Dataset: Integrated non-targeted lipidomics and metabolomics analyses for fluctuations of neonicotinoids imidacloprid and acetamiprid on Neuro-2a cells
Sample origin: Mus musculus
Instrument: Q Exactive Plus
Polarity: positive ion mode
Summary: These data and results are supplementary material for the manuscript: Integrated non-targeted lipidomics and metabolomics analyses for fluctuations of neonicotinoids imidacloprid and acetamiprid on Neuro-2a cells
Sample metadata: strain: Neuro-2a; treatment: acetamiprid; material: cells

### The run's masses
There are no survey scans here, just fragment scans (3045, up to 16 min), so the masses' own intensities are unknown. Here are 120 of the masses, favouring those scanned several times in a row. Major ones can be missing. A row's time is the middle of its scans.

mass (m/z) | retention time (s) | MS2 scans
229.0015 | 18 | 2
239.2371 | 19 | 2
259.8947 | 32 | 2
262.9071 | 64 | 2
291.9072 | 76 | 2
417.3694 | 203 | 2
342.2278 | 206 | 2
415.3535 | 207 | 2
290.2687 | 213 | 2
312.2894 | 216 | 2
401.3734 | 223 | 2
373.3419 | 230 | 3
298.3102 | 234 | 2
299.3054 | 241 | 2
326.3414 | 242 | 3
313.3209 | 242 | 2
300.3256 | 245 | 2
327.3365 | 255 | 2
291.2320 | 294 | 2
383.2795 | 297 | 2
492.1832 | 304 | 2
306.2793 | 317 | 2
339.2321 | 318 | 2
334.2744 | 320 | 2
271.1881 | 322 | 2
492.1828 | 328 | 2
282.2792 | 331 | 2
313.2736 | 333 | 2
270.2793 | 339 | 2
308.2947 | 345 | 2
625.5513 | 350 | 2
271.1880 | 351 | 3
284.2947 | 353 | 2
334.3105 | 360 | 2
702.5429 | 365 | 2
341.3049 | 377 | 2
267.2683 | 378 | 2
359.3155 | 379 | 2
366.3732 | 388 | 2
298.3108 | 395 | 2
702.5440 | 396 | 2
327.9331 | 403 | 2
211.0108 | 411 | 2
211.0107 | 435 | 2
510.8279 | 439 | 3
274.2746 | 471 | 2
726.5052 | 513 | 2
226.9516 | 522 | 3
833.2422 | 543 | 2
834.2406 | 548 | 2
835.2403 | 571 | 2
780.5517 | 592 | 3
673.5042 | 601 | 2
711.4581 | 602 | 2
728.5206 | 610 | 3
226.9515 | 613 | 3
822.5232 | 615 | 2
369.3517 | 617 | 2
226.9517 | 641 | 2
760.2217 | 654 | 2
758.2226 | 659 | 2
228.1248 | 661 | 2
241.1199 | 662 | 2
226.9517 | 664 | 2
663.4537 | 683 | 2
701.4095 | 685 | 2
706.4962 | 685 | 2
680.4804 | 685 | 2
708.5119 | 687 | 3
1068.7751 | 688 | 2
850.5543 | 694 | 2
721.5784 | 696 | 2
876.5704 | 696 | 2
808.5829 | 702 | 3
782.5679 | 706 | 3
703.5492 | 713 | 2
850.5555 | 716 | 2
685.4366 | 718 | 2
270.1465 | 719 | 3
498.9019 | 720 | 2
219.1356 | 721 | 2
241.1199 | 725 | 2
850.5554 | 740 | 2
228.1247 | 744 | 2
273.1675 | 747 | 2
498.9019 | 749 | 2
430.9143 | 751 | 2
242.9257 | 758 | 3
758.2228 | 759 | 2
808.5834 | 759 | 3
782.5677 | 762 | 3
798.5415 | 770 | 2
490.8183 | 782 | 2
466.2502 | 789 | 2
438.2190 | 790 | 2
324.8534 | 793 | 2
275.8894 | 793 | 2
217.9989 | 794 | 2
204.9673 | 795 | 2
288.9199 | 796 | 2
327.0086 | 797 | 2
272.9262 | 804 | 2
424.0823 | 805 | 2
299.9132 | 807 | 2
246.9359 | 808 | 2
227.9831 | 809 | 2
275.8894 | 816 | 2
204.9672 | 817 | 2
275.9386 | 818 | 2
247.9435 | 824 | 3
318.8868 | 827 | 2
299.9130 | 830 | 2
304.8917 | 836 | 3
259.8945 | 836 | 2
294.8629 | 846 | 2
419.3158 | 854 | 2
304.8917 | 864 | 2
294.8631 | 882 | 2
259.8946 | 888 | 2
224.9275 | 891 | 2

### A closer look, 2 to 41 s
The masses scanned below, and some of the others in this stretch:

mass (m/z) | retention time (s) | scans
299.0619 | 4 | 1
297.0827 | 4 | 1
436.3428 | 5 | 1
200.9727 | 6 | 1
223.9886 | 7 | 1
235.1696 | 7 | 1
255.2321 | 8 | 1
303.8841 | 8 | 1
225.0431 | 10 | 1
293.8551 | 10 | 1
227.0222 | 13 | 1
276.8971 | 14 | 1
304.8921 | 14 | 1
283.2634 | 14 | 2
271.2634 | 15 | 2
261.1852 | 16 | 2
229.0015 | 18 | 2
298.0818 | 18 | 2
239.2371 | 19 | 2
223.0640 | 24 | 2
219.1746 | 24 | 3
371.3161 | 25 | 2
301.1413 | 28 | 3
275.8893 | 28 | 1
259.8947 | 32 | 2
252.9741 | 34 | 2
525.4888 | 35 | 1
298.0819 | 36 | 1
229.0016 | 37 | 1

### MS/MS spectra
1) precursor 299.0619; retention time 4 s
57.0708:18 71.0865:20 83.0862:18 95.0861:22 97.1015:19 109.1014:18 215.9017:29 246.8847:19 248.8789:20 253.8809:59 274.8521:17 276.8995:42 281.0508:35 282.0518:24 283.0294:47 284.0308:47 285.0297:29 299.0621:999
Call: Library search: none. No confident formula. Low-mass fragments fit 97.1015 C7H13+, 95.0861 C7H11+, 83.0862 C6H11+.

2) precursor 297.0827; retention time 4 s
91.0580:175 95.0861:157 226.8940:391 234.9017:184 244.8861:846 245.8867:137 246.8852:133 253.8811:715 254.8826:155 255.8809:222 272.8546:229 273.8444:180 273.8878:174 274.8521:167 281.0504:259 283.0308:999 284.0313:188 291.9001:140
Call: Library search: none. No confident formula. Low-mass fragments fit 95.0861 C7H11+.

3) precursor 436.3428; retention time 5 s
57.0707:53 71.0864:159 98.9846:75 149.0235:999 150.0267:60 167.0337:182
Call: Likely formula C26H42O4 ([M+NH4]+, ion C26H46NO4+).
Fragment ions:
- 57.0707 C4H9+
- 71.0864 C5H11+
- 149.0235 C8H5O3+
- 167.0337 C8H7O4+
Structure candidates for C26H42O4 [M+NH4]+, most likely first:
- Dinonyl phthalate, CCCCCCCCCOC(=O)c1ccccc1C(=O)OCCCCCCCCC, p=0.11
- Octyl decyl phthalate, CCCCCCCCCCOC(=O)c1ccccc1C(=O)OCCCCCCCC, p=0.05
- 1-O-heptyl 2-O-undecyl benzene-1,2-dicarboxylate, CCCCCCCCCCCOC(=O)c1ccccc1C(=O)OCCCCCCC, p=0.04
- bis(2-ethylheptyl) benzene-1,2-dicarboxylate, CCCCCC(CC)COC(=O)c1ccccc1C(=O)OCC(CC)CCCCC, p=0.03
- not listed, p=0.77

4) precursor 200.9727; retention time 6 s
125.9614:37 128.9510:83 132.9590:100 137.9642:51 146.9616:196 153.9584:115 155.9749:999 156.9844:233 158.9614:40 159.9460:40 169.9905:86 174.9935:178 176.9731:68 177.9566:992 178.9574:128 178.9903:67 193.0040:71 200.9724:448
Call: Reads as inorganic or metal-containing ion.

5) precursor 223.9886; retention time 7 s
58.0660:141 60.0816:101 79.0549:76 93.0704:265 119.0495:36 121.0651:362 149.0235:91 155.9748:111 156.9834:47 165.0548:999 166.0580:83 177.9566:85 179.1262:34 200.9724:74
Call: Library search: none. No confident formula.

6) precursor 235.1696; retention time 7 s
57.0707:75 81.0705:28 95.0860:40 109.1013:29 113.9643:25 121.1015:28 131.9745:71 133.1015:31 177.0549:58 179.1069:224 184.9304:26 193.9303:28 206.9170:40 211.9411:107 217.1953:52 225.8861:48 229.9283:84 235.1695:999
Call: Likely formula C15H22O2 ([M+H]+, ion C15H23O2+).

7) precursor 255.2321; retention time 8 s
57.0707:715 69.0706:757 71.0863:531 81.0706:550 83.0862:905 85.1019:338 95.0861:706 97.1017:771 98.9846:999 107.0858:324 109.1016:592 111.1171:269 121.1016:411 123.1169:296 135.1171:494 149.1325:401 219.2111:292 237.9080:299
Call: Composition C16H31O2+; not identified further.
Fragment ions:
- 57.0707 C4H9+ loss of C12H22O2
- 69.0706 C5H9+ loss of C11H22O2
- 71.0863 C5H11+ loss of C11H20O2
- 81.0706 C6H9+ loss of C10H22O2
- 83.0862 C6H11+ loss of C10H20O2
- 85.1019 C6H13+ loss of C10H18O2
- 95.0861 C7H11+ loss of C9H20O2
- 97.1017 C7H13+ loss of C9H18O2
- 107.0858 C8H11+
- 109.1016 C8H13+ loss of C8H18O2
- 111.1171 C8H15+ loss of C8H16O2
- 121.1016 C9H13+
- 123.1169 C9H15+ loss of C7H16O2
- 135.1171 C10H15+
- 219.2111 C16H27+ loss of 2 H2O

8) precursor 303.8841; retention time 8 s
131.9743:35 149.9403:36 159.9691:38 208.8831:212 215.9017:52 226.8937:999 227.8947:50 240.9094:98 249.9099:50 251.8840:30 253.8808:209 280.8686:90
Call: Reads as inorganic or metal-containing ion.

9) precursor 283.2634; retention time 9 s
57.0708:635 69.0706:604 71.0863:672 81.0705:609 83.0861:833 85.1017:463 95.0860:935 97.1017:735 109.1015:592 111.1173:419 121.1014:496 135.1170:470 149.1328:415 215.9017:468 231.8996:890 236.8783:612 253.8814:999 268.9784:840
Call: Best ion formula, uncertain: C18H35O2+.
Fragment ions:
- 57.0708 C4H9+
- 69.0706 C5H9+
- 71.0863 C5H11+
- 81.0705 C6H9+
- 83.0861 C6H11+
- 85.1017 C6H13+ loss of C12H22O2
- 95.0860 C7H11+ loss of C11H24O2
- 97.1017 C7H13+ loss of C11H22O2
- 109.1015 C8H13+ loss of C10H22O2
- 111.1173 C8H15+ loss of C10H20O2
- 121.1014 C9H13+
- 135.1170 C10H15+
- 149.1328 C11H17+

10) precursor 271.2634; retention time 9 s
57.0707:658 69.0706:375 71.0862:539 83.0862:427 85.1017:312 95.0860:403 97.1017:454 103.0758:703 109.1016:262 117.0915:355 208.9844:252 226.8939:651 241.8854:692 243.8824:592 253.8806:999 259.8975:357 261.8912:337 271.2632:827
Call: Likely formula C17H34O2 ([M+H]+, ion C17H35O2+).
Fragment ions:
- 57.0707 C4H9+
- 69.0706 C5H9+
- 71.0862 C5H11+
- 83.0862 C6H11+ loss of C11H24O2
- 85.1017 C6H13+ loss of C11H22O2
- 95.0860 C7H11+
- 97.1017 C7H13+ loss of C10H22O2
- 103.0758 C5H11O2+ loss of C12H24
- 109.1016 C8H13+
- 117.0915 C6H13O2+ loss of C11H22
- 271.2632 C17H35O2+ precursor

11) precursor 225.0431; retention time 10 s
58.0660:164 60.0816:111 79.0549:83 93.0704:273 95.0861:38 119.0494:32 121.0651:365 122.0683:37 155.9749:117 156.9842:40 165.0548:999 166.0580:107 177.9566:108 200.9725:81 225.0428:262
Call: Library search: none. No confident formula. Low-mass fragments fit 121.0651 C8H9O+, 93.0704 C7H9+, 79.0549 C6H7+.

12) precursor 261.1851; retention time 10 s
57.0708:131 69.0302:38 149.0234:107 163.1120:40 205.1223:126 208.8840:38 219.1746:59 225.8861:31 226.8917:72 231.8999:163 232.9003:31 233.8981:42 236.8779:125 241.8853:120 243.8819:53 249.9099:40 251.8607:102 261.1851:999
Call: Best ion formula, uncertain: C17H25O2+. This spectrum alone may not be enough to confirm it.

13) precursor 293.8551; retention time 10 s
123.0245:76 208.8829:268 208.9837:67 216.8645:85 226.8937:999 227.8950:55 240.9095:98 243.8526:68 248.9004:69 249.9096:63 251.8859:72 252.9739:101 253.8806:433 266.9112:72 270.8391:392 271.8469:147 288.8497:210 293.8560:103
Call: Reads as inorganic or metal-containing ion.

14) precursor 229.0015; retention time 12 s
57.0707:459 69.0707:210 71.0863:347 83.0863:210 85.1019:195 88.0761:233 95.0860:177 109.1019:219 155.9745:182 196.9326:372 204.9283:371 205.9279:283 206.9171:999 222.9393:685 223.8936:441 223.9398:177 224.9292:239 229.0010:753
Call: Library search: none. No confident formula.

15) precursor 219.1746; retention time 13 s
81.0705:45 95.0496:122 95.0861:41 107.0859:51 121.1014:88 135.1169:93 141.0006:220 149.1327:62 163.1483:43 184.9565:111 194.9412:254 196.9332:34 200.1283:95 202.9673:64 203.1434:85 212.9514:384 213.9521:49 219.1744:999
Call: Best ion formula, uncertain: C15H23O+.

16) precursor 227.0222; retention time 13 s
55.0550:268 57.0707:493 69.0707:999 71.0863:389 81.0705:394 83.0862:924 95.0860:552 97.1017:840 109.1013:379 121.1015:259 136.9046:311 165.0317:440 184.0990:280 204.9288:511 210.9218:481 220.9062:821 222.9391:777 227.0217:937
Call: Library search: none. No confident formula. Low-mass fragments fit 71.0863 C5H11+, 69.0707 C5H9+, 57.0707 C4H9+, 55.0550 C4H7+.

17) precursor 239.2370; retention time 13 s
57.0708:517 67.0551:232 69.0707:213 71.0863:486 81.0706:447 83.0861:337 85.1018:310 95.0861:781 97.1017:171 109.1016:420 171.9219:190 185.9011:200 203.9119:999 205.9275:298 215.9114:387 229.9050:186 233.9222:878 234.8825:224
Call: Best ion formula, uncertain: C16H31O+.
Fragment ions:
- 57.0708 C4H9+ loss of C12H22O
- 67.0551 C5H7+ loss of C11H24O
- 69.0707 C5H9+ loss of C11H22O
- 71.0863 C5H11+ loss of C11H20O
- 81.0706 C6H9+ loss of C10H22O
- 83.0861 C6H11+ loss of C10H20O
- 85.1018 C6H13+ loss of C10H18O
- 95.0861 C7H11+ loss of C9H20O
- 97.1017 C7H13+ loss of C9H18O
- 109.1016 C8H13+ loss of C8H18O

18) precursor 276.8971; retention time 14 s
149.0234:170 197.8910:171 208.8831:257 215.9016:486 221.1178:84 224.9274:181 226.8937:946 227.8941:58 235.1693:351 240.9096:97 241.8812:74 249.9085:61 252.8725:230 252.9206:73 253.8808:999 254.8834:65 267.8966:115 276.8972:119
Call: Reads as inorganic or metal-containing ion.

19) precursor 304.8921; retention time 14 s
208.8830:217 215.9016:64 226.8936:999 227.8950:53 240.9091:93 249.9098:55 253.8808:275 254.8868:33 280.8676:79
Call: Reads as inorganic or metal-containing ion.

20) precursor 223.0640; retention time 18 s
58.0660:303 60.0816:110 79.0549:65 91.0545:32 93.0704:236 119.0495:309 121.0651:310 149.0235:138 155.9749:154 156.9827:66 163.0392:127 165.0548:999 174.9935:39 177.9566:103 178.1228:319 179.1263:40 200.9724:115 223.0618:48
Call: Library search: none. No confident formula. Low-mass fragments fit 121.0651 C8H9O+, 93.0704 C7H9+, 79.0549 C6H7+, 58.0660 C3H8N+.

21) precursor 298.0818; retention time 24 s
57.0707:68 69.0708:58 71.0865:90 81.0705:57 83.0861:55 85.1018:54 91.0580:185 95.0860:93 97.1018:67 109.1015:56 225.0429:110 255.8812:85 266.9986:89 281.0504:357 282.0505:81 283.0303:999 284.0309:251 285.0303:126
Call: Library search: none. No confident formula. Low-mass fragments fit 97.1018 C7H13+, 95.0860 C7H11+, 85.1018 C6H13+, 83.0861 C6H11+, 81.0705 C6H9+.

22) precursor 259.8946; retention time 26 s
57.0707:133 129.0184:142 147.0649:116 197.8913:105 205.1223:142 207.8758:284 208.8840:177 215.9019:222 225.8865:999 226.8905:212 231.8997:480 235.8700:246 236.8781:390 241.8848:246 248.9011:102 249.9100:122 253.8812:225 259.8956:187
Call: Reads as inorganic or metal-containing ion.

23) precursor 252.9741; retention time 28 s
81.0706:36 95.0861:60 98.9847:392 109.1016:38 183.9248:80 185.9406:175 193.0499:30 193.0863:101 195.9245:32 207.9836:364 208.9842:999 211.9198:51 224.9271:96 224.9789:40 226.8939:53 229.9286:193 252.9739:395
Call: Reads as inorganic or metal-containing ion.

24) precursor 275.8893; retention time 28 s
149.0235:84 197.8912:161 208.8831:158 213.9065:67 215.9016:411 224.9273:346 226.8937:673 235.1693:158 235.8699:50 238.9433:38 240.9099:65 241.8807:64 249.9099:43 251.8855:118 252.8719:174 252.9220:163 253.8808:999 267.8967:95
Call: Reads as inorganic or metal-containing ion.

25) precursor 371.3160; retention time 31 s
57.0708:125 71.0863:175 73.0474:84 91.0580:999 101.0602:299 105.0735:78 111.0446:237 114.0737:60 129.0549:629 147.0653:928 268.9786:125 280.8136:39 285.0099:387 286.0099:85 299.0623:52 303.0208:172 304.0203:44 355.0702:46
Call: Composition C22H43O4+; not identified further.
Fragment ions:
- 57.0708 C4H9+
- 71.0863 C5H11+
- 101.0602 C5H9O2+
- 111.0446 C6H7O2+
- 129.0549 C6H9O3+
- 147.0653 C6H11O4+

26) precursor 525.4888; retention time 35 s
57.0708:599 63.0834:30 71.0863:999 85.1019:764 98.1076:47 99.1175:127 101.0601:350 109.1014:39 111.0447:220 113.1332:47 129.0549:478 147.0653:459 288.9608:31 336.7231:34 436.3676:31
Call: Best ion formula, uncertain: C33H65O4+.
Fragment ions:
- 57.0708 C4H9+
- 71.0863 C5H11+
- 85.1019 C6H13+
- 99.1175 C7H15+
- 101.0601 C5H9O2+
- 111.0447 C6H7O2+
- 113.1332 C8H17+
- 129.0549 C6H9O3+
- 147.0653 C6H11O4+

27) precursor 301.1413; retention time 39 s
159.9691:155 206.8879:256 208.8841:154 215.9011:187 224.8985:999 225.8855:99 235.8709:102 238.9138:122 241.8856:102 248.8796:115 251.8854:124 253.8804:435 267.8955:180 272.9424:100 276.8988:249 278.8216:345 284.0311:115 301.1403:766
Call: Best ion formula, uncertain: C16H22NaO4+. A better scan would help confirm this.

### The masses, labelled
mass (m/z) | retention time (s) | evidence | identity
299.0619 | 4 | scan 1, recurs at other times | unassigned (perhaps background, or a peak's tail)
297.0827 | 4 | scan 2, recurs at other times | unassigned (perhaps background, or a peak's tail)
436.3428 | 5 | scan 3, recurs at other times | probably C26H42O4 [M+NH4]+ (perhaps background, or a peak's tail)
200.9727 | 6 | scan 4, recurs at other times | probably an inorganic or metal-containing ion (perhaps background, or a peak's tail)
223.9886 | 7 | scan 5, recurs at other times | unassigned (perhaps background, or a peak's tail)
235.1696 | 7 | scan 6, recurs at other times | probably C15H22O2 [M+H]+ (perhaps background, or a peak's tail)
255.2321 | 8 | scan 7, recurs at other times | C16H31O2+ (perhaps background, or a peak's tail)
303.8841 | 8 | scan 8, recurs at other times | probably an inorganic or metal-containing ion (perhaps background, or a peak's tail)
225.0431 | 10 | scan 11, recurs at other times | unassigned (perhaps background, or a peak's tail)
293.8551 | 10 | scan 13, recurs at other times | probably an inorganic or metal-containing ion (perhaps background, or a peak's tail)
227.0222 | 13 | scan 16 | unassigned
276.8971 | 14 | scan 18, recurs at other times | probably an inorganic or metal-containing ion (perhaps background, or a peak's tail)
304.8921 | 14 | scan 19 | probably an inorganic or metal-containing ion
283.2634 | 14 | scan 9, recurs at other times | tentatively C18H35O2+ (perhaps background, or a peak's tail)
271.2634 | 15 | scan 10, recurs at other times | probably C17H34O2 [M+H]+ (perhaps background, or a peak's tail)
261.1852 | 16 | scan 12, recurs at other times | tentatively C17H25O2+ (perhaps background, or a peak's tail)
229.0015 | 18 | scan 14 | unassigned
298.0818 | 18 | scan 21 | unassigned
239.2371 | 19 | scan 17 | tentatively C16H31O+
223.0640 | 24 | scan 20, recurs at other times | unassigned (perhaps background, or a peak's tail)
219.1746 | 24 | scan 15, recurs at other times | tentatively C15H23O+ (perhaps background, or a peak's tail)
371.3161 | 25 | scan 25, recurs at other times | C22H43O4+ (perhaps background, or a peak's tail)
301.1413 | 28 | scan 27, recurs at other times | tentatively C16H22NaO4+ (perhaps background, or a peak's tail)
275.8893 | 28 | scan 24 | probably an inorganic or metal-containing ion
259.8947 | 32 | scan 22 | probably an inorganic or metal-containing ion
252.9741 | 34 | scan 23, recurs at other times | probably an inorganic or metal-containing ion (perhaps background, or a peak's tail)
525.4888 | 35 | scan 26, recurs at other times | tentatively C33H65O4+ (perhaps background, or a peak's tail)
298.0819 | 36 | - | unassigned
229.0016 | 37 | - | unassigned